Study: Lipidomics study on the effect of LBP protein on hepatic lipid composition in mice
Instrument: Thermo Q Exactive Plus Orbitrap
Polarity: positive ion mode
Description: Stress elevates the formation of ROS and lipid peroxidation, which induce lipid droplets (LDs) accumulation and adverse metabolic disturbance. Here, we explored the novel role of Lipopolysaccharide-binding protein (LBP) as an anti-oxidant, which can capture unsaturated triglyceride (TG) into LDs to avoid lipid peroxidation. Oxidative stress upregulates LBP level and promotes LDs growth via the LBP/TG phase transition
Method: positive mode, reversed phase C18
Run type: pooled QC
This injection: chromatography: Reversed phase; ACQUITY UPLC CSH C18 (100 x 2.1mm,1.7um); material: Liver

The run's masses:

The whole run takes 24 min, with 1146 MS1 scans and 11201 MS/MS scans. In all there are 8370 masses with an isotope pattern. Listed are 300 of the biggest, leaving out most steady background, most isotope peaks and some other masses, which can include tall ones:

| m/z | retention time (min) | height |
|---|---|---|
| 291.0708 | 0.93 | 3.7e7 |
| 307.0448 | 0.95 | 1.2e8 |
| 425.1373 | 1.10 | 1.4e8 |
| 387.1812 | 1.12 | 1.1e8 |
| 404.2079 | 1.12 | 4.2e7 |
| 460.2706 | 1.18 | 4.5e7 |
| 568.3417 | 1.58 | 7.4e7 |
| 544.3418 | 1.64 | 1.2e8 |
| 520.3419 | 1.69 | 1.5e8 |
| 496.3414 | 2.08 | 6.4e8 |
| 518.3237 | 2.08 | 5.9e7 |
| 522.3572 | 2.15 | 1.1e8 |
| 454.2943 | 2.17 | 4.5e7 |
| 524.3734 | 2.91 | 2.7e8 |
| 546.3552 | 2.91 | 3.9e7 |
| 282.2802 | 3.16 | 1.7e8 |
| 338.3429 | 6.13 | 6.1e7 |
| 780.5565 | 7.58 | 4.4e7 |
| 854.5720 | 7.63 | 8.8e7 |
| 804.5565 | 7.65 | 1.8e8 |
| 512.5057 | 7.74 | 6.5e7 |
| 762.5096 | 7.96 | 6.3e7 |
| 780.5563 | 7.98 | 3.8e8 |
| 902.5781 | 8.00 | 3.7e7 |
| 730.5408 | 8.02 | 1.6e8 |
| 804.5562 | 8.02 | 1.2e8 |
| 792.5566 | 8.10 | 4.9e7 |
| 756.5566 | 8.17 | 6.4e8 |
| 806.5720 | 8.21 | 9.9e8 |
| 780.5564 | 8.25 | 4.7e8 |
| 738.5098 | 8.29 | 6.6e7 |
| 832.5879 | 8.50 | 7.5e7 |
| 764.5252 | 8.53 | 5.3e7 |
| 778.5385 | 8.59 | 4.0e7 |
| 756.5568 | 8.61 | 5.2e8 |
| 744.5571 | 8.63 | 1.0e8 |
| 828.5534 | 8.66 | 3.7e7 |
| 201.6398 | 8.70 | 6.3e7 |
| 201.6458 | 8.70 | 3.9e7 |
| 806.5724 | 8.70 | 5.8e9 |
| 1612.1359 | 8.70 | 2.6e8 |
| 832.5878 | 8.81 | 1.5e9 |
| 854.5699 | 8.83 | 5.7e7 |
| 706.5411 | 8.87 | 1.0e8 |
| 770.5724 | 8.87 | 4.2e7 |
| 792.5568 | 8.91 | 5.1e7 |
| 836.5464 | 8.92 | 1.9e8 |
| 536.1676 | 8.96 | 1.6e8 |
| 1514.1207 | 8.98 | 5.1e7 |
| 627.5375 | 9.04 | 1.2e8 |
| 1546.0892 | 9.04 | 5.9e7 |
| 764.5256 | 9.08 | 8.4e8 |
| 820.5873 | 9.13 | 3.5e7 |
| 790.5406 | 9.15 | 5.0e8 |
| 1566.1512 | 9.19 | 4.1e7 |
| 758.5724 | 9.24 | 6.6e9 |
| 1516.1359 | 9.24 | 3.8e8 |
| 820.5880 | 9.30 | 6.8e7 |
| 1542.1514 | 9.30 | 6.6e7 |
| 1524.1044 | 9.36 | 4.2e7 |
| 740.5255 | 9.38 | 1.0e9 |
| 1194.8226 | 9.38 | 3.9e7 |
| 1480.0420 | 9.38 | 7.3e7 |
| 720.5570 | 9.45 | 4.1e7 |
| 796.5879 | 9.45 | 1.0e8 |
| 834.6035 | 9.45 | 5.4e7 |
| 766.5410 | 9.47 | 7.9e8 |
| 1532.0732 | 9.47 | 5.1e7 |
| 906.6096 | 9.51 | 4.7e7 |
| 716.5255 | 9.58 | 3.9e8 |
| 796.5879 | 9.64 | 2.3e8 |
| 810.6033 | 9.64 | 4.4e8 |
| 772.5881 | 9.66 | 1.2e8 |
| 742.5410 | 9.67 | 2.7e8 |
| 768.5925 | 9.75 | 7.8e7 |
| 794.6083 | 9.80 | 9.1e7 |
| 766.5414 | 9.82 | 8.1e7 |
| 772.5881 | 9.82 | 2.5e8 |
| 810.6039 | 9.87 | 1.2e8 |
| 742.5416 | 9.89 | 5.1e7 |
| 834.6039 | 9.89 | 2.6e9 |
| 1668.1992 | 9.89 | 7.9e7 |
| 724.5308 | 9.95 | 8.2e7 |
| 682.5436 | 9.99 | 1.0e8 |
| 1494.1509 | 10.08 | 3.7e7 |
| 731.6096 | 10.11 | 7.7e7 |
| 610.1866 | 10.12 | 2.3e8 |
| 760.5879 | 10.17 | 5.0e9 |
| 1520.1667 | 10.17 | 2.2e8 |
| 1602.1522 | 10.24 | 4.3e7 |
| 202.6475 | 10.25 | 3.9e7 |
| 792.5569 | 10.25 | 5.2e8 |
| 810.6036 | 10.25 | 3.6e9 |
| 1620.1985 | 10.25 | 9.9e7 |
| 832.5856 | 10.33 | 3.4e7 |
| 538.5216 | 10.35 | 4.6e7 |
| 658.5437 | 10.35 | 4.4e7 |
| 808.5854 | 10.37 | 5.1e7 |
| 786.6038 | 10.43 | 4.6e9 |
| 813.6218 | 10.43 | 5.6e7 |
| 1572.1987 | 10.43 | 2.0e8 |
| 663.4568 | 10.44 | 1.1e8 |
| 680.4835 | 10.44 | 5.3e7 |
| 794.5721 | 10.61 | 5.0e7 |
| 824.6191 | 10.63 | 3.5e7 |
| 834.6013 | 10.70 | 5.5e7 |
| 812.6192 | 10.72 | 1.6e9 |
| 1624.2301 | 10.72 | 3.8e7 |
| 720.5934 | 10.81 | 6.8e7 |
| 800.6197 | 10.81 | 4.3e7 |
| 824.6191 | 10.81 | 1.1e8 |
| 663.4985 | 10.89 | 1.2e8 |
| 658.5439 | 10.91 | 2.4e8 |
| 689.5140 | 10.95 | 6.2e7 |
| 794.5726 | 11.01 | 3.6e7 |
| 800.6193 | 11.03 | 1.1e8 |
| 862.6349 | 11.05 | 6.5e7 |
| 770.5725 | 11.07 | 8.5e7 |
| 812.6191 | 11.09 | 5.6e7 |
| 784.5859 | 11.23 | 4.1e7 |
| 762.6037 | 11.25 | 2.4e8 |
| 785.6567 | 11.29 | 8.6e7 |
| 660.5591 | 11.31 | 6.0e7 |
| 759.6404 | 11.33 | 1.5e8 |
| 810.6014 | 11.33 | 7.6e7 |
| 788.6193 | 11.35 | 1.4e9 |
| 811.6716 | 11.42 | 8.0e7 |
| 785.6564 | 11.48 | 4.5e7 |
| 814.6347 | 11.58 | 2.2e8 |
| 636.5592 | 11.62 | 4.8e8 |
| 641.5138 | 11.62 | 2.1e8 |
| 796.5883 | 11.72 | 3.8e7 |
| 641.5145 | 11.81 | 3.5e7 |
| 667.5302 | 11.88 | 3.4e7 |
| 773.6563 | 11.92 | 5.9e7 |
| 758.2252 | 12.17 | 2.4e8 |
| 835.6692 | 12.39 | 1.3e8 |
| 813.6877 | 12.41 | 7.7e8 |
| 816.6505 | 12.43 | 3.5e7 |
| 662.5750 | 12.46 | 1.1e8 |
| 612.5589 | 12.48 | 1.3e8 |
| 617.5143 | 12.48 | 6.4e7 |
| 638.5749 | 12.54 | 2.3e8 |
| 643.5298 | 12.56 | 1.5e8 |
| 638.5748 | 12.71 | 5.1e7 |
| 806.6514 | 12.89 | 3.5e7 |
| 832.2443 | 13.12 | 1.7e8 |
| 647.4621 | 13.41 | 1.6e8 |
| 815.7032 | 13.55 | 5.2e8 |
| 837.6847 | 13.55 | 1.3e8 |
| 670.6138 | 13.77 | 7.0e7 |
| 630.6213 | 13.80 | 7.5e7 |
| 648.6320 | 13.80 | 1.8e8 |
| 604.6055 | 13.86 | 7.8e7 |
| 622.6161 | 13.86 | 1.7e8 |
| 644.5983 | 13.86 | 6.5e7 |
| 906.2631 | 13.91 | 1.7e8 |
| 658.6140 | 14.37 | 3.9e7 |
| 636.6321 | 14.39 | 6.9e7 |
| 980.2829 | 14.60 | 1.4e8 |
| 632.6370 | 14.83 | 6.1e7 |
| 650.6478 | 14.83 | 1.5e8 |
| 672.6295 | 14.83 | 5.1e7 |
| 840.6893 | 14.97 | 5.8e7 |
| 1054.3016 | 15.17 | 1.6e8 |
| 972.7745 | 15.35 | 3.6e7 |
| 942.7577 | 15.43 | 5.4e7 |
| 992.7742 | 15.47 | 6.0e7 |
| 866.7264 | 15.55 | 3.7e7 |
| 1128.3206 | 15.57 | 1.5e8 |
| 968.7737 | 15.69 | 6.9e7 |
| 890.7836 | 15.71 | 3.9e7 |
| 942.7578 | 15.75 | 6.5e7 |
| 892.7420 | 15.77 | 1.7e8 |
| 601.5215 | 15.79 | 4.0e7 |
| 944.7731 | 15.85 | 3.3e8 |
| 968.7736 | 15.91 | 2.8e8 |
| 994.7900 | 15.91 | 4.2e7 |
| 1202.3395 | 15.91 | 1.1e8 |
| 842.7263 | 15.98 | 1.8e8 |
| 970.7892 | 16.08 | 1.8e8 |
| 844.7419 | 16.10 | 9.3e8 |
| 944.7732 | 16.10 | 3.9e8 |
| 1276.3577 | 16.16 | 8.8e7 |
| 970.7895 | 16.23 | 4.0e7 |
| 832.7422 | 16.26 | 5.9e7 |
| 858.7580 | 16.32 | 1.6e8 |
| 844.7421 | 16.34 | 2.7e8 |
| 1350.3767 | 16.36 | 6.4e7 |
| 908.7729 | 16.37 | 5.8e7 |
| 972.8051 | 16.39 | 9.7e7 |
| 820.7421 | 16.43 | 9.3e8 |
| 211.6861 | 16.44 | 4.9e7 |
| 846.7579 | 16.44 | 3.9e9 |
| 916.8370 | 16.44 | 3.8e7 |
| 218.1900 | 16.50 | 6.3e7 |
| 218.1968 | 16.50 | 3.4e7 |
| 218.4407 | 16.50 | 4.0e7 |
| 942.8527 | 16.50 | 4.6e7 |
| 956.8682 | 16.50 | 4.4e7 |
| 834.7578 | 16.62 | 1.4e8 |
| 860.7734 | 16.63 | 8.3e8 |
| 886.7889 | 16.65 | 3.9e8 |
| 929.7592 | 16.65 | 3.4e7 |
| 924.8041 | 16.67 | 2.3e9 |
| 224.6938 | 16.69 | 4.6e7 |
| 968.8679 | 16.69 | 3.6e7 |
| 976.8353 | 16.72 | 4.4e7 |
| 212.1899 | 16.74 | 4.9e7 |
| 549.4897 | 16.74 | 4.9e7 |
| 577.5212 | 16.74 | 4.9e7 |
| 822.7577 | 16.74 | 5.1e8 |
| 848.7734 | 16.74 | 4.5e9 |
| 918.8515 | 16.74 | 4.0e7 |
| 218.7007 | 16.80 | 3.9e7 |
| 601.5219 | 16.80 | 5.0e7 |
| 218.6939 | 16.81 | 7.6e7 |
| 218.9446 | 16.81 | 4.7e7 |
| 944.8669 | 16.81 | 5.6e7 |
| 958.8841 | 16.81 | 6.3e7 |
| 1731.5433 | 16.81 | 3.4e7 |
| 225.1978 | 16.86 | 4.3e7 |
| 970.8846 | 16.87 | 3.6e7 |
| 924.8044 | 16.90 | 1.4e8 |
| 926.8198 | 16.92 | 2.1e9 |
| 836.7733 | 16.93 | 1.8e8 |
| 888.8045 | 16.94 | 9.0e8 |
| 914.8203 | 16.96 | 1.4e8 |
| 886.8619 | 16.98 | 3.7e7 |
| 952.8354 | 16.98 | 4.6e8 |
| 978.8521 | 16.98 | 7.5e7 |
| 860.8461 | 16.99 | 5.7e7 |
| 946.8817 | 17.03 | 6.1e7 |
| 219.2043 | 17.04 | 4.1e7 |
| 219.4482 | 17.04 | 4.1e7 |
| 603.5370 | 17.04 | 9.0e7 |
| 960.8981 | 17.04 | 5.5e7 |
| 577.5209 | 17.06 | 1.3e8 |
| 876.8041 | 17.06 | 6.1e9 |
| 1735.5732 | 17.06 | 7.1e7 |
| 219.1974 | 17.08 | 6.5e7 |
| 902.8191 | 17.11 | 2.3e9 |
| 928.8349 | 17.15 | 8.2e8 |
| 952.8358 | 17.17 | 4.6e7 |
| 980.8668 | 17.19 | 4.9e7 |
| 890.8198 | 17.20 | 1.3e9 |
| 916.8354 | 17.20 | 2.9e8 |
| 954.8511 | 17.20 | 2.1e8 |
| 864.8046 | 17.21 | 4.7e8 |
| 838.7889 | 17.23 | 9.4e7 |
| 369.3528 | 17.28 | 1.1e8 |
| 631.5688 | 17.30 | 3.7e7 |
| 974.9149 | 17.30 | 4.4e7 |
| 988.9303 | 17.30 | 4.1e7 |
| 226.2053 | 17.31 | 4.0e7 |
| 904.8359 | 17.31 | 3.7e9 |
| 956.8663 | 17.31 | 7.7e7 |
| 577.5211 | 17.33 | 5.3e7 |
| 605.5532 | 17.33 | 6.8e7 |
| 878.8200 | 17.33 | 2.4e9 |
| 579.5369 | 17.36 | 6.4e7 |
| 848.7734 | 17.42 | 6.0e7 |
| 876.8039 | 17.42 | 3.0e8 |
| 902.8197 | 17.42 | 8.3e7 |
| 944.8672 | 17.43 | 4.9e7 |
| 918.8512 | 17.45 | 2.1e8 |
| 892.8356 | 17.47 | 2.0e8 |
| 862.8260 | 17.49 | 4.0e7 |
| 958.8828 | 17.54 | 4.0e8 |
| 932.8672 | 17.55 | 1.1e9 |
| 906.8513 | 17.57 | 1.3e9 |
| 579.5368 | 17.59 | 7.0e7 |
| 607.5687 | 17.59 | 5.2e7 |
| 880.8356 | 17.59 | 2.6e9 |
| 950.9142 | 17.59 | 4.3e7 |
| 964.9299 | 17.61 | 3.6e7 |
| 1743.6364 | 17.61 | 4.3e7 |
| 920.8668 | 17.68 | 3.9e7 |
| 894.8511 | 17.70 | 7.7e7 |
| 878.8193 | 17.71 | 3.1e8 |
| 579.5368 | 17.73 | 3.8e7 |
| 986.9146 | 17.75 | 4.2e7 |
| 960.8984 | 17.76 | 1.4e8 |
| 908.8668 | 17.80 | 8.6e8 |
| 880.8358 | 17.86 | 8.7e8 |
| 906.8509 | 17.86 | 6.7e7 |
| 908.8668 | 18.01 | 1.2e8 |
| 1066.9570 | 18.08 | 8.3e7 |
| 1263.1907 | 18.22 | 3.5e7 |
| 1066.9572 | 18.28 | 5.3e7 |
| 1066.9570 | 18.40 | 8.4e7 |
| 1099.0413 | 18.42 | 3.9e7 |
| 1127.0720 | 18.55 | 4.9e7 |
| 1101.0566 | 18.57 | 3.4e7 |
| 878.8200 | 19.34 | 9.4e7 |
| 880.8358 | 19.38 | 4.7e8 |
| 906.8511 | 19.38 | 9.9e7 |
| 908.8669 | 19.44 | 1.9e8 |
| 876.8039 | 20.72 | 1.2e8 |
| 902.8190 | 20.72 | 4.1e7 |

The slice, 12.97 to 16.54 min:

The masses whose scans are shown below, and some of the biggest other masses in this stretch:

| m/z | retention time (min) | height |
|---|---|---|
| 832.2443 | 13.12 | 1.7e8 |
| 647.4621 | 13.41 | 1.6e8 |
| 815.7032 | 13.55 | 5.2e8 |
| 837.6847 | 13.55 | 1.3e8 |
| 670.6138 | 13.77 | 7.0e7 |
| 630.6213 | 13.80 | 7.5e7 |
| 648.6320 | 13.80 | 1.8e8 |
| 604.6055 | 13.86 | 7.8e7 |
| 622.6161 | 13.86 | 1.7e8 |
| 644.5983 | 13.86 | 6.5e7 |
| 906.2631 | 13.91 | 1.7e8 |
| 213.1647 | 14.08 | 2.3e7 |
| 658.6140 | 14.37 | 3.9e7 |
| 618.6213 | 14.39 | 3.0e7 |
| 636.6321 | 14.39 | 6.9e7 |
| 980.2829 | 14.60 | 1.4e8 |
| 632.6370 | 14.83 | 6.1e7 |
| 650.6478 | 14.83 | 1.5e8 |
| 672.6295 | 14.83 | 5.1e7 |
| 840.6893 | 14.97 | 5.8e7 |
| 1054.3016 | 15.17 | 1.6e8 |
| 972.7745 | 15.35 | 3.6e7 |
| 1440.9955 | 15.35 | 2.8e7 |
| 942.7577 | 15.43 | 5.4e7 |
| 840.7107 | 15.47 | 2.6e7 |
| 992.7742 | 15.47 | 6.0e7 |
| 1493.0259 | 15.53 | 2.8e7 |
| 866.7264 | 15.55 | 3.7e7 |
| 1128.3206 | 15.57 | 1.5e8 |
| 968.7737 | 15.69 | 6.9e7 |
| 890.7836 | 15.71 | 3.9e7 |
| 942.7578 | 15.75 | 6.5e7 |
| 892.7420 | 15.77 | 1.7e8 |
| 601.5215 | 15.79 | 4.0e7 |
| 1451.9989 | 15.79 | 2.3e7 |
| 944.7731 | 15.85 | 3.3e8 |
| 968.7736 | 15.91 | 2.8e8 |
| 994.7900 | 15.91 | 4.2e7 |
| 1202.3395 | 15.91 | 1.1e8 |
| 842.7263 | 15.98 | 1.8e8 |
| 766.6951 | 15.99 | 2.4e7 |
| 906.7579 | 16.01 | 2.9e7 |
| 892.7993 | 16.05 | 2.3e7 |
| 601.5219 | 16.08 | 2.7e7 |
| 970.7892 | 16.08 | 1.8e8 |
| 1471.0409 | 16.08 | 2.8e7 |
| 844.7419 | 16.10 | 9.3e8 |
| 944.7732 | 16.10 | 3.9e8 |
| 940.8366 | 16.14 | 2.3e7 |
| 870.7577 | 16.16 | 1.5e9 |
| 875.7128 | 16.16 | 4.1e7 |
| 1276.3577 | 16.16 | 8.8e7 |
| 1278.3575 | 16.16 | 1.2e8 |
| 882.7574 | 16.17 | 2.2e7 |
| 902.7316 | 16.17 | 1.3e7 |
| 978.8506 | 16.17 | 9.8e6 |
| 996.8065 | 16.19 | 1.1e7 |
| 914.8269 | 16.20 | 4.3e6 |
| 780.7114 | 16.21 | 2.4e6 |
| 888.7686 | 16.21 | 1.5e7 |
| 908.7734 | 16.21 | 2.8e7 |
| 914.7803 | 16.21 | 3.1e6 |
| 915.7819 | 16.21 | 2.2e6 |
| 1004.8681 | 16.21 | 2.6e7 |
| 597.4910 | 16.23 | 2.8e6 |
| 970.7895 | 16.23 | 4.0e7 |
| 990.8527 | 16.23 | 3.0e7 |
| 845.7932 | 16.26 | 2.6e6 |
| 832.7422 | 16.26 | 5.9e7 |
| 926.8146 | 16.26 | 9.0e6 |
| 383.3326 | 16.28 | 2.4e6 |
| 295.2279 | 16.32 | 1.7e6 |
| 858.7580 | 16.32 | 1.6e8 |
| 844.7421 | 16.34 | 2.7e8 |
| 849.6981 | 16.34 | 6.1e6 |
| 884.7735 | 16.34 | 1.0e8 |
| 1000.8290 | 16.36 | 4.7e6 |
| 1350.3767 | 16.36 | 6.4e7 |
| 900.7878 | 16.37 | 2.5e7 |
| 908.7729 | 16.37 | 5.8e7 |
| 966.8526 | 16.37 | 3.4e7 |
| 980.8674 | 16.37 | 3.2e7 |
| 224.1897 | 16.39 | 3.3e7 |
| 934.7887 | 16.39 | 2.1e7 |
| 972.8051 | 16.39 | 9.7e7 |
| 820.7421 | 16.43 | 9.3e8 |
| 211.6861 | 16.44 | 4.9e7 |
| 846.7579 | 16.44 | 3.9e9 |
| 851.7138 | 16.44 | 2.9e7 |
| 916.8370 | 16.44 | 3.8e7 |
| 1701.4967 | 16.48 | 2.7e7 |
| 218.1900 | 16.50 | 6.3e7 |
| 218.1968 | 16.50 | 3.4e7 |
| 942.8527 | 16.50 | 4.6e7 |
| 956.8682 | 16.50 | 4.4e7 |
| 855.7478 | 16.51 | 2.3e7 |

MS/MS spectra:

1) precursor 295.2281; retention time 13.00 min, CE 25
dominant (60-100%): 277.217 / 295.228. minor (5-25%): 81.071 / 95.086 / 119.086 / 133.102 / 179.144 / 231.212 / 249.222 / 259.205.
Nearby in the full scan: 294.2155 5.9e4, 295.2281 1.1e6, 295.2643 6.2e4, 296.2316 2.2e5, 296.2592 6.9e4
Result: C18H31O3+; most likely C18H30O3 as [M+H]+. No structure assigned.

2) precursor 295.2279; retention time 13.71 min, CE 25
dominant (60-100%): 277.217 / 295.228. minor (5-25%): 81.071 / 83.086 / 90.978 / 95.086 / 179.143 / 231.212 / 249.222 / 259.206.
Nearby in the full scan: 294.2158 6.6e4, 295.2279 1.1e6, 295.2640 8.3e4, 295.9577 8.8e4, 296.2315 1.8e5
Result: Composition C18H31O3+; not identified further.

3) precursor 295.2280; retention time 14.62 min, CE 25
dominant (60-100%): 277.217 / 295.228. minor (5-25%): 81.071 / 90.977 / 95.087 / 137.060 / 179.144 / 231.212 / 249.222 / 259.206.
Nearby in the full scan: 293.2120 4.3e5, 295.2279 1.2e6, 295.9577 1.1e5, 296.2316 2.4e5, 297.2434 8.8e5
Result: Composition C18H31O3+; not identified further.
Peaks: 81.071 C6H9+ | 95.087 C7H11+ | 137.060 C8H9O2+ | 179.144 C12H19O+ | 231.212 C17H27+ (CH2O2 + H2O lost) | 277.217 C18H29O2+ (H2O lost) | 295.228 C18H31O3+ precursor

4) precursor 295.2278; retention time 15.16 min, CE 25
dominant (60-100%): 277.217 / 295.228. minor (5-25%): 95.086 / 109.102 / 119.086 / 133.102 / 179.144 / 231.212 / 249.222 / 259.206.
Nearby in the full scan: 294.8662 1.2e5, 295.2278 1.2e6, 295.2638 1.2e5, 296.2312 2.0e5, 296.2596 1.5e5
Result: C18H31O3+; most likely C18H30O3 as [M+H]+. No structure assigned.

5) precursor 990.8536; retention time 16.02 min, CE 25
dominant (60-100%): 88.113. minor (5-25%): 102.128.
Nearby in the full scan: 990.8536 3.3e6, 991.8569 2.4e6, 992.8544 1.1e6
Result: Best ion formula, uncertain: C64H112NO6+. Likely class: Glycerolipids. This scan alone may not settle the call.

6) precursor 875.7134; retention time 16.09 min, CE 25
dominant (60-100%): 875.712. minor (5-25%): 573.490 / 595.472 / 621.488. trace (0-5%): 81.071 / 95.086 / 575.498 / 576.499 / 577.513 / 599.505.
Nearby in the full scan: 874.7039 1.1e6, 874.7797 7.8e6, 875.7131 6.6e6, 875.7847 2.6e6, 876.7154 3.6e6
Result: Best ion formula, uncertain: C55H96NaO6+.
Peaks: 81.071 C6H9+ | 95.086 C7H11+ | 573.490 C35H66NaO4+ | 595.472 C37H64NaO4+ | 599.505 C37H68NaO4+ | 621.488 C39H66NaO4+ | 875.712 C55H96NaO6+ precursor

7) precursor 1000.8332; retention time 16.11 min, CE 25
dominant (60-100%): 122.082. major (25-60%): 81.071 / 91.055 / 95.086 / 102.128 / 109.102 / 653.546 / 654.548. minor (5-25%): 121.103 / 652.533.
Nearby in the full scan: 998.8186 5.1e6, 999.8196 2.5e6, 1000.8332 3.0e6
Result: Composition C65H110NO6+; not identified further. Likely class: Glycerolipids. This scan alone may not settle the call.
Peaks: 81.071 C6H9+ | 91.055 C7H7+ | 95.086 C7H11+ | 109.102 C8H13+ | 121.103 C9H13+ | 652.533 C42H70NO4+ | 654.548 C42H72NO4+

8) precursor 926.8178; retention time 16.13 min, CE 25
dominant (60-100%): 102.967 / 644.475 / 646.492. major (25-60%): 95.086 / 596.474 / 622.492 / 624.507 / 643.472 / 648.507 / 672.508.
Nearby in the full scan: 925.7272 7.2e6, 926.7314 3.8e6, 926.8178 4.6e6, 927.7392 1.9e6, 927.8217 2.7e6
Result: Best ion formula, uncertain: C59H108NO6+. This scan alone may not settle the call.

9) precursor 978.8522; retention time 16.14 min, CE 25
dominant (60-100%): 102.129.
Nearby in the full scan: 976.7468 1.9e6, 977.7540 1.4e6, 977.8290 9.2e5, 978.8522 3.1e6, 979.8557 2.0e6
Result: Best ion formula, uncertain: C63H112NO6+.

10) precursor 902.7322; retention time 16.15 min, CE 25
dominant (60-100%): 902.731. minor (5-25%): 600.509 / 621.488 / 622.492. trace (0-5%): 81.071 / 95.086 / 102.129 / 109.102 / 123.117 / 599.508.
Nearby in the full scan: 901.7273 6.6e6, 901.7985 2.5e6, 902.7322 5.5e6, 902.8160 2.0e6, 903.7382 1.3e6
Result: Composition C57H98NaO6+; not identified further. What was isolated is the M+1 isotope of that ion.

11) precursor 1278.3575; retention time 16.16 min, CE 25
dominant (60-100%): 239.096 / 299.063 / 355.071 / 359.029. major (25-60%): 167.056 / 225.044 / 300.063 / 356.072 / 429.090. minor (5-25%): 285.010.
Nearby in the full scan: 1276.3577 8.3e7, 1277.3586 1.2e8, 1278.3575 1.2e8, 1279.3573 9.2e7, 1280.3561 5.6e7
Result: Likely siloxane background ion.

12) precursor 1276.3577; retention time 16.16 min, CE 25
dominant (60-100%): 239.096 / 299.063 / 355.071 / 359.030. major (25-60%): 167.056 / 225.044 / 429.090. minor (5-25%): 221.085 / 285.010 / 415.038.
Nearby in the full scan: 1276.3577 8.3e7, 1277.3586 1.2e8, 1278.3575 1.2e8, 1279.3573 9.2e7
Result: Likely siloxane background ion.

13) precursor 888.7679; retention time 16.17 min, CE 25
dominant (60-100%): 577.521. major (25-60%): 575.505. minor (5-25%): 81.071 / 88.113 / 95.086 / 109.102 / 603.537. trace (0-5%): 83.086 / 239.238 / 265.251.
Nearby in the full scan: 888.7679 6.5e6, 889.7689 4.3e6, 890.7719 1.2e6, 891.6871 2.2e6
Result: Composition C55H102NO7+; not identified further.

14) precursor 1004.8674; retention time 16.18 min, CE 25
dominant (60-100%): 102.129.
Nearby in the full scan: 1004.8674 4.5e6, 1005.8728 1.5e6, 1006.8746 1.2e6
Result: Best ion formula, uncertain: C65H114NO6+. Likely class: Glycerolipids.

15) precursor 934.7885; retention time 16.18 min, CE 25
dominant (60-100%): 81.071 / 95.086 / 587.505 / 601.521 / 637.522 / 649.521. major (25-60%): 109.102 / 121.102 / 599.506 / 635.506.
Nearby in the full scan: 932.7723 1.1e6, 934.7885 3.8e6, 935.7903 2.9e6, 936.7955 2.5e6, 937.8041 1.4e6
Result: [M+NH4]+ of TG 57:8, C60H100O6 (rule-based lipid annotation).
Peaks: 81.071 C6H9+ | 95.086 C7H11+ | 109.102 C8H13+ | 121.102 C9H13+ | 599.506 C39H67O4+ | 601.521 C39H69O4+ | 635.506 C42H67O4+ | 637.522 C42H69O4+

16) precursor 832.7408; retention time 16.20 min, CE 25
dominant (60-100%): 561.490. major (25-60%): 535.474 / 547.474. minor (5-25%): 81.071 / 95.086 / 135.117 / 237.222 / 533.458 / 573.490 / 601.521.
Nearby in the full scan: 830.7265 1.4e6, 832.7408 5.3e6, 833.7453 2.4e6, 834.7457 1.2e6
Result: Level 3: TG 49:3 | C52H94O6 | [M+NH4]+.
Peaks: 81.071 C6H9+ | 95.086 C7H11+ | 135.117 C10H15+ | 237.222 C16H29O+ | 535.474 C34H63O4+ | 561.490 C36H65O4+ | 573.490 C37H65O4+

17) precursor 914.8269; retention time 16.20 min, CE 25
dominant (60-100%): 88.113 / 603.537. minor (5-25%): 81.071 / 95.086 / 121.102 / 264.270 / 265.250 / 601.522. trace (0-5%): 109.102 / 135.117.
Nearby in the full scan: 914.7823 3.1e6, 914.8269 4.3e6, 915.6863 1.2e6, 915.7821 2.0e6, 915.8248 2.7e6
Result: Fragments with one fitting formula: 121.102 C9H13+, 95.086 C7H11+, 88.113 C5H14N+, 81.071 C6H9+.

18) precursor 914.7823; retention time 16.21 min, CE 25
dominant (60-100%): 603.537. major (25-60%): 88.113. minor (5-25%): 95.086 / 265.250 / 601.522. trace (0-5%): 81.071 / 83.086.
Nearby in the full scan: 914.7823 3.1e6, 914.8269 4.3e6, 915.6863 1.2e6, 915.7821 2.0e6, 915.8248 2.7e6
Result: Composition C57H104NO7+; not identified further. Likely class: Glycerolipids.
Peaks: 81.071 C6H9+ | 83.086 C6H11+ | 95.086 C7H11+ | 601.522 C39H69O4+ | 603.537 C39H71O4+

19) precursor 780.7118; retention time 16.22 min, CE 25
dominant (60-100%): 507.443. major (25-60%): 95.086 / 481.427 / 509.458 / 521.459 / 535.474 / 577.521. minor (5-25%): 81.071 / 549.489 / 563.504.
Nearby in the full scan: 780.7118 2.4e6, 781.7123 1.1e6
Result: triacylglycerol; TG 45:1; C48H90O6; [M+NH4]+.
Peaks: 81.071 C6H9+ | 95.086 C7H11+ | 481.427 C30H57O4+ | 507.443 C32H59O4+ | 509.458 C32H61O4+ | 521.459 C33H61O4+ | 535.474 C34H63O4+ | 577.521 C37H69O4+

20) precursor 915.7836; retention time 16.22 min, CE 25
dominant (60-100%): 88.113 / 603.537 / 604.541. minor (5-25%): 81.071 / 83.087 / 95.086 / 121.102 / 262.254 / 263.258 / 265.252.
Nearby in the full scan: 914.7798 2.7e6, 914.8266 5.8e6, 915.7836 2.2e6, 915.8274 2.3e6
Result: Best ion formula, uncertain: C57H104NO7+. Likely class: Glycerolipids. What was isolated is the M+1 isotope of that ion. The spectrum may be mixed.

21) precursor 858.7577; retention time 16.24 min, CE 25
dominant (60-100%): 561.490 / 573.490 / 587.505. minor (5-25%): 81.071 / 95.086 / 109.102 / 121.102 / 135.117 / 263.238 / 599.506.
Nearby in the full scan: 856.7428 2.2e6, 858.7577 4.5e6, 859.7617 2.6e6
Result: [M+NH4]+ of TG 51:4, C54H96O6 (rule-based lipid annotation).
Peaks: 81.071 C6H9+ | 95.086 C7H11+ | 109.102 C8H13+ | 121.102 C9H13+ | 135.117 C10H15+ | 599.506 C39H67O4+

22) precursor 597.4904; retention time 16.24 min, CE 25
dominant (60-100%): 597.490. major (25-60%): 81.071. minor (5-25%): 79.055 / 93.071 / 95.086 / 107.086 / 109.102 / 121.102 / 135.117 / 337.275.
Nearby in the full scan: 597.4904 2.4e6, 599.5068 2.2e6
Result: Composition C39H65O4+; not identified further. Likely class: Glycerolipids.
Peaks: 79.055 C6H7+ | 81.071 C6H9+ | 93.071 C7H9+ | 95.086 C7H11+ | 107.086 C8H11+ | 109.102 C8H13+ | 121.102 C9H13+ | 135.117 C10H15+ | 597.490 C39H65O4+ precursor

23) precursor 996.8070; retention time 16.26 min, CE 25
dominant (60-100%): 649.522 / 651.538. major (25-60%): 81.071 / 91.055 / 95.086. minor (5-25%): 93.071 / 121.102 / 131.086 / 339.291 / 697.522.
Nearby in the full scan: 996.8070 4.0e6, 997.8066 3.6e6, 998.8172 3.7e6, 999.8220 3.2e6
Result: Best ion formula, uncertain: C65H106NO6+.
Peaks: 81.071 C6H9+ | 91.055 C7H7+ | 93.071 C7H9+ | 95.086 C7H11+ | 121.102 C9H13+ | 131.086 C10H11+ | 339.291 C21H39O3+ | 649.522 C43H69O4+ | 651.538 C43H71O4+ | 697.522 C47H69O4+

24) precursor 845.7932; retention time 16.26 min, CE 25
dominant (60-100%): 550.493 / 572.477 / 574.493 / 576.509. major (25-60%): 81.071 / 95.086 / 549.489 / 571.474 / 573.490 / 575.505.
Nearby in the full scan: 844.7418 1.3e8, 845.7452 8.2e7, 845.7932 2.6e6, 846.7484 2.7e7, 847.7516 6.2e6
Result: Fragments with one fitting formula: 95.086 C7H11+, 81.071 C6H9+. The spectrum may be mixed.

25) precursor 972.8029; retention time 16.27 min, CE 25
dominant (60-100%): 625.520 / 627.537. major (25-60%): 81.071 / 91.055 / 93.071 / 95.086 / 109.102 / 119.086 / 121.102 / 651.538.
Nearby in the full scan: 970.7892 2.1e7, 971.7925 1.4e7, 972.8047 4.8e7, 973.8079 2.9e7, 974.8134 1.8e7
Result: [M+NH4]+ of TG 60:10, C63H102O6 (rule-based lipid annotation).
Peaks: 81.071 C6H9+ | 91.055 C7H7+ | 93.071 C7H9+ | 95.086 C7H11+ | 109.102 C8H13+ | 119.086 C9H11+ | 121.102 C9H13+ | 627.537 C41H71O4+ | 651.538 C43H71O4+

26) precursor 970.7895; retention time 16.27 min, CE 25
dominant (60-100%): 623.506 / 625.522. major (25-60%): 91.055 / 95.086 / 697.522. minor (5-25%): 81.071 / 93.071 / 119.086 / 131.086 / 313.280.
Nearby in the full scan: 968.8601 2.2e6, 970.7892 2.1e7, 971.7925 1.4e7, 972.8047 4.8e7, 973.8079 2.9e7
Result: Level 3: TG 60:11 | C63H100O6 | [M+NH4]+. Only the total of carbons and double bonds is known.
Peaks: 81.071 C6H9+ | 91.055 C7H7+ | 93.071 C7H9+ | 95.086 C7H11+ | 119.086 C9H11+ | 131.086 C10H11+ | 313.280 C22H35N+• | 623.506 C41H67O4+ | 625.522 C41H69O4+ | 697.522 C47H69O4+

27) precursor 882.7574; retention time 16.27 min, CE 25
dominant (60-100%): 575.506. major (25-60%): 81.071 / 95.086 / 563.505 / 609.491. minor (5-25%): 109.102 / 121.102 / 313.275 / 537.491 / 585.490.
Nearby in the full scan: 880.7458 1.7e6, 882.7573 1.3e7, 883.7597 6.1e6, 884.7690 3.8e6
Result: [M+NH4]+ of TG 53:6, C56H96O6 (rule-based lipid annotation).
Peaks: 81.071 C6H9+ | 95.086 C7H11+ | 109.102 C8H13+ | 121.102 C9H13+ | 313.275 C19H37O3+ | 537.491 C34H65O4+ | 575.506 C37H67O4+ | 585.490 C38H65O4+ | 609.491 C40H65O4+

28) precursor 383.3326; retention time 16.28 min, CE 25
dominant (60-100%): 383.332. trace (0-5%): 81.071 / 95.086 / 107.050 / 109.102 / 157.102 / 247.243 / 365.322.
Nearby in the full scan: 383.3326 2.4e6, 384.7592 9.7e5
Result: Composition C27H43O+; not identified further. Likely class: Steroids and steroid derivatives.
Peaks: 81.071 C6H9+ | 95.086 C7H11+ | 107.050 C7H7O+ | 109.102 C8H13+ | 157.102 C12H13+ | 365.322 C27H41+ (H2O lost) | 383.332 C27H43O+ precursor

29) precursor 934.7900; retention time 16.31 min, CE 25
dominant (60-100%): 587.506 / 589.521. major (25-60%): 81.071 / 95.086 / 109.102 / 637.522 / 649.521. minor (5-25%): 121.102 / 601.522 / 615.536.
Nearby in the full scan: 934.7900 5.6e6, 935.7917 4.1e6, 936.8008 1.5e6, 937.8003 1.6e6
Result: Level 3: TG 57:8 | C60H100O6 | [M+NH4]+.
Peaks: 81.071 C6H9+ | 95.086 C7H11+ | 109.102 C8H13+ | 121.102 C9H13+ | 587.506 C38H67O4+ | 589.521 C38H69O4+ | 601.522 C39H69O4+ | 637.522 C42H69O4+

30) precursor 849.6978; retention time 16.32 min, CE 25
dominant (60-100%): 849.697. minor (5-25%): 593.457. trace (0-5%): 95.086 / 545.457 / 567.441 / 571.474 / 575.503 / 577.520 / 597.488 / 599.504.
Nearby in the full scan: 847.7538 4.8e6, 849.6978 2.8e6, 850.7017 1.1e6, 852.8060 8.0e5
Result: C53H94NaO6+; most likely C53H94O6 as [M+Na]+. No structure assigned. Likely class: Glycerolipids.
Peaks: 95.086 C7H11+ | 545.457 C33H62NaO4+ | 567.441 C35H60NaO4+ | 571.474 C35H64NaO4+ | 577.520 C35H70NaO4+ | 593.457 C37H62NaO4+ | 597.488 C37H66NaO4+ | 599.504 C37H68NaO4+ | 849.697 C53H94NaO6+ precursor

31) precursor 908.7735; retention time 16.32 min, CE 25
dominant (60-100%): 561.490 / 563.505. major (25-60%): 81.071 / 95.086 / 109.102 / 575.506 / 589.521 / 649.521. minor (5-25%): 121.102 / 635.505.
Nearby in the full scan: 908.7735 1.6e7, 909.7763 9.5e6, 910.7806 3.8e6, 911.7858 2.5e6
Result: Level 3: TG 55:7 | C58H98O6 | [M+NH4]+.
Peaks: 81.071 C6H9+ | 95.086 C7H11+ | 109.102 C8H13+ | 121.102 C9H13+ | 561.490 C36H65O4+ | 575.506 C37H67O4+ | 649.521 C43H69O4+

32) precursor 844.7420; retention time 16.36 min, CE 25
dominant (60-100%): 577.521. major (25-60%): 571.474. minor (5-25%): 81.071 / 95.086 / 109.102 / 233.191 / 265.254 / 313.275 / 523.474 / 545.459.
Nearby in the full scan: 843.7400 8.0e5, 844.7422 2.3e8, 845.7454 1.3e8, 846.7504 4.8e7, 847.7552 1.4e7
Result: Elutes with scan 30, and together they fit one molecule, C53H94O6, as [M+Na]+ there and [M+NH4]+ here. Level 3: TG 50:4 | C53H94O6 | [M+NH4]+.
Peaks: 81.071 C6H9+ | 95.086 C7H11+ | 109.102 C8H13+ | 233.191 C16H25O+ | 265.254 C18H33O+ | 313.275 C19H37O3+ | 545.459 C35H61O4+ | 571.474 C37H63O4+

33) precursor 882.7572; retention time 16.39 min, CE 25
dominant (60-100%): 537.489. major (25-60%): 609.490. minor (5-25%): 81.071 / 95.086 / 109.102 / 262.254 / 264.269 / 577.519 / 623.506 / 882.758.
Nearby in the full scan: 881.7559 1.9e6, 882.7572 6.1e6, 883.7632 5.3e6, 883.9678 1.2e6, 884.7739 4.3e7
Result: triacylglycerol; TG 53:6; C56H96O6; [M+NH4]+. Only the total of carbons and double bonds is known.
Peaks: 81.071 C6H9+ | 95.086 C7H11+ | 109.102 C8H13+ | 623.506 C41H67O4+ | 882.758 C56H100NO6+ precursor

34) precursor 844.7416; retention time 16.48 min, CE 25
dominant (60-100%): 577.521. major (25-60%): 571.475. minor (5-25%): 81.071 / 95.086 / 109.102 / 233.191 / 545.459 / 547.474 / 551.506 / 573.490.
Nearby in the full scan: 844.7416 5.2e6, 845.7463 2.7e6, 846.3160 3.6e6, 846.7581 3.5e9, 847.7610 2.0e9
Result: Appears at about the same time as scan 30, and the two masses fit one molecule, C53H94O6, as [M+Na]+ there and [M+NH4]+ here. triacylglycerol; TG 50:4; C53H94O6; [M+NH4]+.
Peaks: 81.071 C6H9+ | 95.086 C7H11+ | 109.102 C8H13+ | 233.191 C16H25O+ | 545.459 C35H61O4+ | 551.506 C35H67O4+ | 571.475 C37H63O4+ | 573.490 C37H65O4+ | 577.521 C37H69O4+

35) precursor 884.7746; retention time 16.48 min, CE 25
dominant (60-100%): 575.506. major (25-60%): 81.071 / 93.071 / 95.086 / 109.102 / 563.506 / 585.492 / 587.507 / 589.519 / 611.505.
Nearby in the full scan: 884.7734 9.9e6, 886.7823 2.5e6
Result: Lipid: TG 53:5 (C56H98O6, [M+NH4]+). Sum composition; the individual chains are not resolved.
Peaks: 81.071 C6H9+ | 93.071 C7H9+ | 95.086 C7H11+ | 109.102 C8H13+ | 563.506 C36H67O4+ | 575.506 C37H67O4+ | 585.492 C38H65O4+ | 587.507 C38H67O4+

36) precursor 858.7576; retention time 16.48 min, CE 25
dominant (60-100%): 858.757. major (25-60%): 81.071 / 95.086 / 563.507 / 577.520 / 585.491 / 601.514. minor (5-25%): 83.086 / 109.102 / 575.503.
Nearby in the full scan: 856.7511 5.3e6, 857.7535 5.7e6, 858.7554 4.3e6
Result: Level 3: TG 51:4 | C54H96O6 | [M+NH4]+.
Peaks: 81.071 C6H9+ | 83.086 C6H11+ | 95.086 C7H11+ | 109.102 C8H13+ | 563.507 C36H67O4+ | 585.491 C38H65O4+ | 858.757 C54H100NO6+ precursor

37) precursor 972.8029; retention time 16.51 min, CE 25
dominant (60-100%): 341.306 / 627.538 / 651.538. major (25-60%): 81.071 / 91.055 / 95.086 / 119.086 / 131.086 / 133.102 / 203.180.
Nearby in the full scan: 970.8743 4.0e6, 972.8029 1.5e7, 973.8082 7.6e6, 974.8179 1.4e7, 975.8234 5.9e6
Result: C63H106NO6+; most likely C63H102O6 as [M+NH4]+. No structure assigned. Likely class: Glycerolipids.
Peaks: 81.071 C6H9+ | 91.055 C7H7+ | 95.086 C7H11+ | 119.086 C9H11+ | 131.086 C10H11+ | 133.102 C10H13+ | 203.180 C15H23+ | 627.538 C41H71O4+ | 651.538 C43H71O4+

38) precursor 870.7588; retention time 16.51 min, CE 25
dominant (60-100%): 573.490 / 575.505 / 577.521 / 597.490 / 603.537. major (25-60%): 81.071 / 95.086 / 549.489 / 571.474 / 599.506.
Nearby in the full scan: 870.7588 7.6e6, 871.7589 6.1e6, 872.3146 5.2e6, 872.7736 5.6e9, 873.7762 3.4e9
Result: [M+NH4]+ of TG 52:5, C55H96O6 (rule-based lipid annotation).
Peaks: 81.071 C6H9+ | 95.086 C7H11+ | 573.490 C37H65O4+ | 577.521 C37H69O4+ | 597.490 C39H65O4+ | 599.506 C39H67O4+ | 603.537 C39H71O4+

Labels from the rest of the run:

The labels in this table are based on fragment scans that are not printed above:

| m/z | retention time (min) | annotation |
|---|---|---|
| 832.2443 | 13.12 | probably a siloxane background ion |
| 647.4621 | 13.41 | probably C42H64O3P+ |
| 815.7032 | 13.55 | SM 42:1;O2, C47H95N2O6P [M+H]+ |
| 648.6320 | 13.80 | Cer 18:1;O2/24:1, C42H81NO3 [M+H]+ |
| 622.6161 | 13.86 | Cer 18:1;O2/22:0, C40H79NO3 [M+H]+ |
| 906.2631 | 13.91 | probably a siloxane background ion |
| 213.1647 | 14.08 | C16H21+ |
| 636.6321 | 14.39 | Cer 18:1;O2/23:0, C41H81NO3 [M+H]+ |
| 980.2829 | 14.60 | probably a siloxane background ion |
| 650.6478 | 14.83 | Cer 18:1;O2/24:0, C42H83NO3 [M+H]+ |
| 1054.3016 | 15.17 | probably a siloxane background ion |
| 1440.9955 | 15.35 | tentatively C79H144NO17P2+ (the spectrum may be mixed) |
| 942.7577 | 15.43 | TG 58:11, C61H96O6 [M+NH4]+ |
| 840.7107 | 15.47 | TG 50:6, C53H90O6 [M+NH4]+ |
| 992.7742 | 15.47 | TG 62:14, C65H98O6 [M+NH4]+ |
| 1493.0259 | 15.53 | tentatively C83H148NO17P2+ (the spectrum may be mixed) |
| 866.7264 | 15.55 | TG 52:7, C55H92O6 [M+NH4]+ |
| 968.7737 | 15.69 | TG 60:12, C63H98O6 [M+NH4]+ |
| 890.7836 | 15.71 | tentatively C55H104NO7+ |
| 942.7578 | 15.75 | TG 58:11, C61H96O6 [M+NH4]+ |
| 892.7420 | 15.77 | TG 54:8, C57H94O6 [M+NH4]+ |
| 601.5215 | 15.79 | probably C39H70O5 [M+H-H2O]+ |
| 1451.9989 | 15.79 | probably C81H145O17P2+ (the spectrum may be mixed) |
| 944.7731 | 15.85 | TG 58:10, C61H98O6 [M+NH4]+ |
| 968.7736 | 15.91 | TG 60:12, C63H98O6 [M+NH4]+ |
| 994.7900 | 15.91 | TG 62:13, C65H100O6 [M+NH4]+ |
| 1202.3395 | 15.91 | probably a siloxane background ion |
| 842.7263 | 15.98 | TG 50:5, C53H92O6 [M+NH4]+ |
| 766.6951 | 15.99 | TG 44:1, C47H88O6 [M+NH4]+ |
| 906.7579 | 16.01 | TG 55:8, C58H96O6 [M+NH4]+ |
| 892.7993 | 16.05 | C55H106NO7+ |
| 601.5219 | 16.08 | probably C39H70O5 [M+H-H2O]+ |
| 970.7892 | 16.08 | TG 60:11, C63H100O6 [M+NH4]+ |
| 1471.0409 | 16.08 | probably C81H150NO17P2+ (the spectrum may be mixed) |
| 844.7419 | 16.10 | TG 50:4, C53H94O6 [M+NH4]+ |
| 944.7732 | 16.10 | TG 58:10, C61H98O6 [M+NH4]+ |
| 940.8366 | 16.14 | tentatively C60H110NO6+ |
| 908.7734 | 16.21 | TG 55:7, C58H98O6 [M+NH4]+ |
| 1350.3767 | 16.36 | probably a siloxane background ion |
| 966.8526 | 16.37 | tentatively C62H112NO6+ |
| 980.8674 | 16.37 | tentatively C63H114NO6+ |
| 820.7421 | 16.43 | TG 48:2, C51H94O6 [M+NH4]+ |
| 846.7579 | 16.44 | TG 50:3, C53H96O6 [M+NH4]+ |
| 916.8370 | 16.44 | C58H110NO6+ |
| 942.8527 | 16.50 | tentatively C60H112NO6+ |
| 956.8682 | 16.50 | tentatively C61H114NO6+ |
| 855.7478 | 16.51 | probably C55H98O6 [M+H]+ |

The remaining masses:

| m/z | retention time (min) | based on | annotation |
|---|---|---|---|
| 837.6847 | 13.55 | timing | probably [M+Na]+ of the molecule that gives 815.7032 (SM 42:1;O2) |
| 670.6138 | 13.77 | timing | probably [M+Na]+ of the molecule that gives 648.6320 (Cer 18:1;O2/24:1) |
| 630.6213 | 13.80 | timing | probably [M+H-H2O]+ of the molecule that gives 648.6320 (Cer 18:1;O2/24:1) |
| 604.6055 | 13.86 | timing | probably [M+H-H2O]+ of the molecule that gives 622.6161 (Cer 18:1;O2/22:0) |
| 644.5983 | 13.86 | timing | probably [M+Na]+ of the molecule that gives 622.6161 (Cer 18:1;O2/22:0) |
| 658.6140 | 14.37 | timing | probably [M+Na]+ of the molecule that gives 636.6321 (Cer 18:1;O2/23:0) |
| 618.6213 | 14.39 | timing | probably [M+H-H2O]+ of the molecule that gives 636.6321 (Cer 18:1;O2/23:0) |
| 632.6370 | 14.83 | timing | probably [M+H-H2O]+ of the molecule that gives 650.6478 (Cer 18:1;O2/24:0) |
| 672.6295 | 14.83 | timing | probably [M+Na]+ of the molecule that gives 650.6478 (Cer 18:1;O2/24:0) |
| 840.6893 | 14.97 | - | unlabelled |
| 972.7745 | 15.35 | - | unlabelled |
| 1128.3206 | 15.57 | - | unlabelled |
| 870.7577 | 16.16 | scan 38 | TG 52:5, C55H96O6 [M+NH4]+ |
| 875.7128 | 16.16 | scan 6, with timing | probably [M+Na]+ of the molecule that gives 870.7577 (TG 52:5) |
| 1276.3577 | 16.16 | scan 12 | probably a siloxane background ion |
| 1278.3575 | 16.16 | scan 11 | probably a siloxane background ion |
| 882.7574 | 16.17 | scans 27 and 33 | TG 53:6, C56H96O6 [M+NH4]+ |
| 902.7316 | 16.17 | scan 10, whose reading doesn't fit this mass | unlabelled |
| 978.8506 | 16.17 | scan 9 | tentatively C63H112NO6+ |
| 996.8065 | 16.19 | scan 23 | tentatively C65H106NO6+ |
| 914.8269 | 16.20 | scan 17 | unlabelled |
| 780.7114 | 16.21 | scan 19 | TG 45:1, C48H90O6 [M+NH4]+ |
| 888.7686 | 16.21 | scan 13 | probably C55H102NO7+ |
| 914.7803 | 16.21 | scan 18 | C57H104NO7+ |
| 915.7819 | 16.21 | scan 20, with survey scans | probably an isotope peak of 914.7803 |
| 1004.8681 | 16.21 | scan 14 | tentatively C65H114NO6+ |
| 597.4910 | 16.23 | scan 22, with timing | C39H65O4+, probably an in-source fragment of the molecule that gives 870.7577 (TG 52:5) |
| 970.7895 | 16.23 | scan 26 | TG 60:11, C63H100O6 [M+NH4]+ |
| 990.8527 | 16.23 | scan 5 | tentatively C64H112NO6+ |
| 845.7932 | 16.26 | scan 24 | unlabelled |
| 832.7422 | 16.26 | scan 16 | TG 49:3, C52H94O6 [M+NH4]+ |
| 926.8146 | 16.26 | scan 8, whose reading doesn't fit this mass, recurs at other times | unlabelled (perhaps background, or a peak's tail) |
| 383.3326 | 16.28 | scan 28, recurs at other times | C27H43O+ (perhaps background, or a peak's tail) |
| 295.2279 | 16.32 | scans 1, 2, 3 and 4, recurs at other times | probably C18H30O3 [M+H]+ (perhaps background, or a peak's tail) |
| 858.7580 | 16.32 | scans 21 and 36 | TG 51:4, C54H96O6 [M+NH4]+ |
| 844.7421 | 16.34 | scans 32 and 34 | TG 50:4, C53H94O6 [M+NH4]+ |
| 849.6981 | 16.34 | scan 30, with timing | probably [M+Na]+ of the molecule that gives 844.7421 (TG 50:4) |
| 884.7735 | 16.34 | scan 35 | TG 53:5, C56H98O6 [M+NH4]+ |
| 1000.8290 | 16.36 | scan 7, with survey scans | probably an isotope peak of 998.8209, and not the ion that its scan alone suggests |
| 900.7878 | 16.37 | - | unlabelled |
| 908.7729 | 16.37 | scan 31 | TG 55:7, C58H98O6 [M+NH4]+ |
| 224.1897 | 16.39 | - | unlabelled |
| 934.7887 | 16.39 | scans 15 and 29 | TG 57:8, C60H100O6 [M+NH4]+ |
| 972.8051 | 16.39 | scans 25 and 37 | TG 60:10, C63H102O6 [M+NH4]+ |
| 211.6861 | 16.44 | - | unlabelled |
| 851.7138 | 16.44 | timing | probably [M+Na]+ of the molecule that gives 846.7579 (TG 50:3) |
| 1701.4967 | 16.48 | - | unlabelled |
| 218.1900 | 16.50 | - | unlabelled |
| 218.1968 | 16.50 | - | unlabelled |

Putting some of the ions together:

- At 13.55 min, 2 masses probably come from one molecule, SM 42:1;O2 (C47H95N2O6P): 815.7032 [M+H]+ and 837.6847 [M+Na]+.
- At 13.80 min, 3 masses probably come from one molecule, Cer 18:1;O2/24:1 (C42H81NO3): 648.6320 [M+H]+, 670.6138 [M+Na]+ and 630.6213 [M+H-H2O]+.
- At 13.86 min, 3 masses probably come from one molecule, Cer 18:1;O2/22:0 (C40H79NO3): 622.6161 [M+H]+, 644.5983 [M+Na]+ and 604.6055 [M+H-H2O]+.
- At 14.39 min, 3 masses probably come from one molecule, Cer 18:1;O2/23:0 (C41H81NO3): 636.6321 [M+H]+, 658.6140 [M+Na]+ and 618.6213 [M+H-H2O]+.
- At 14.83 min, 3 masses probably come from one molecule, Cer 18:1;O2/24:0 (C42H83NO3): 650.6478 [M+H]+, 672.6295 [M+Na]+ and 632.6370 [M+H-H2O]+.
- At 16.16 min, 3 masses probably come from one molecule, TG 52:5 (C55H96O6): 870.7577 [M+NH4]+, 875.7128 [M+Na]+ and 597.4910 fragment.
- At 16.34 min, 2 masses probably come from one molecule, TG 50:4 (C53H94O6): 844.7421 [M+NH4]+ and 849.6981 [M+Na]+.
- At 16.44 min, 2 masses probably come from one molecule, TG 50:3 (C53H96O6): 846.7579 [M+NH4]+ and 851.7138 [M+Na]+.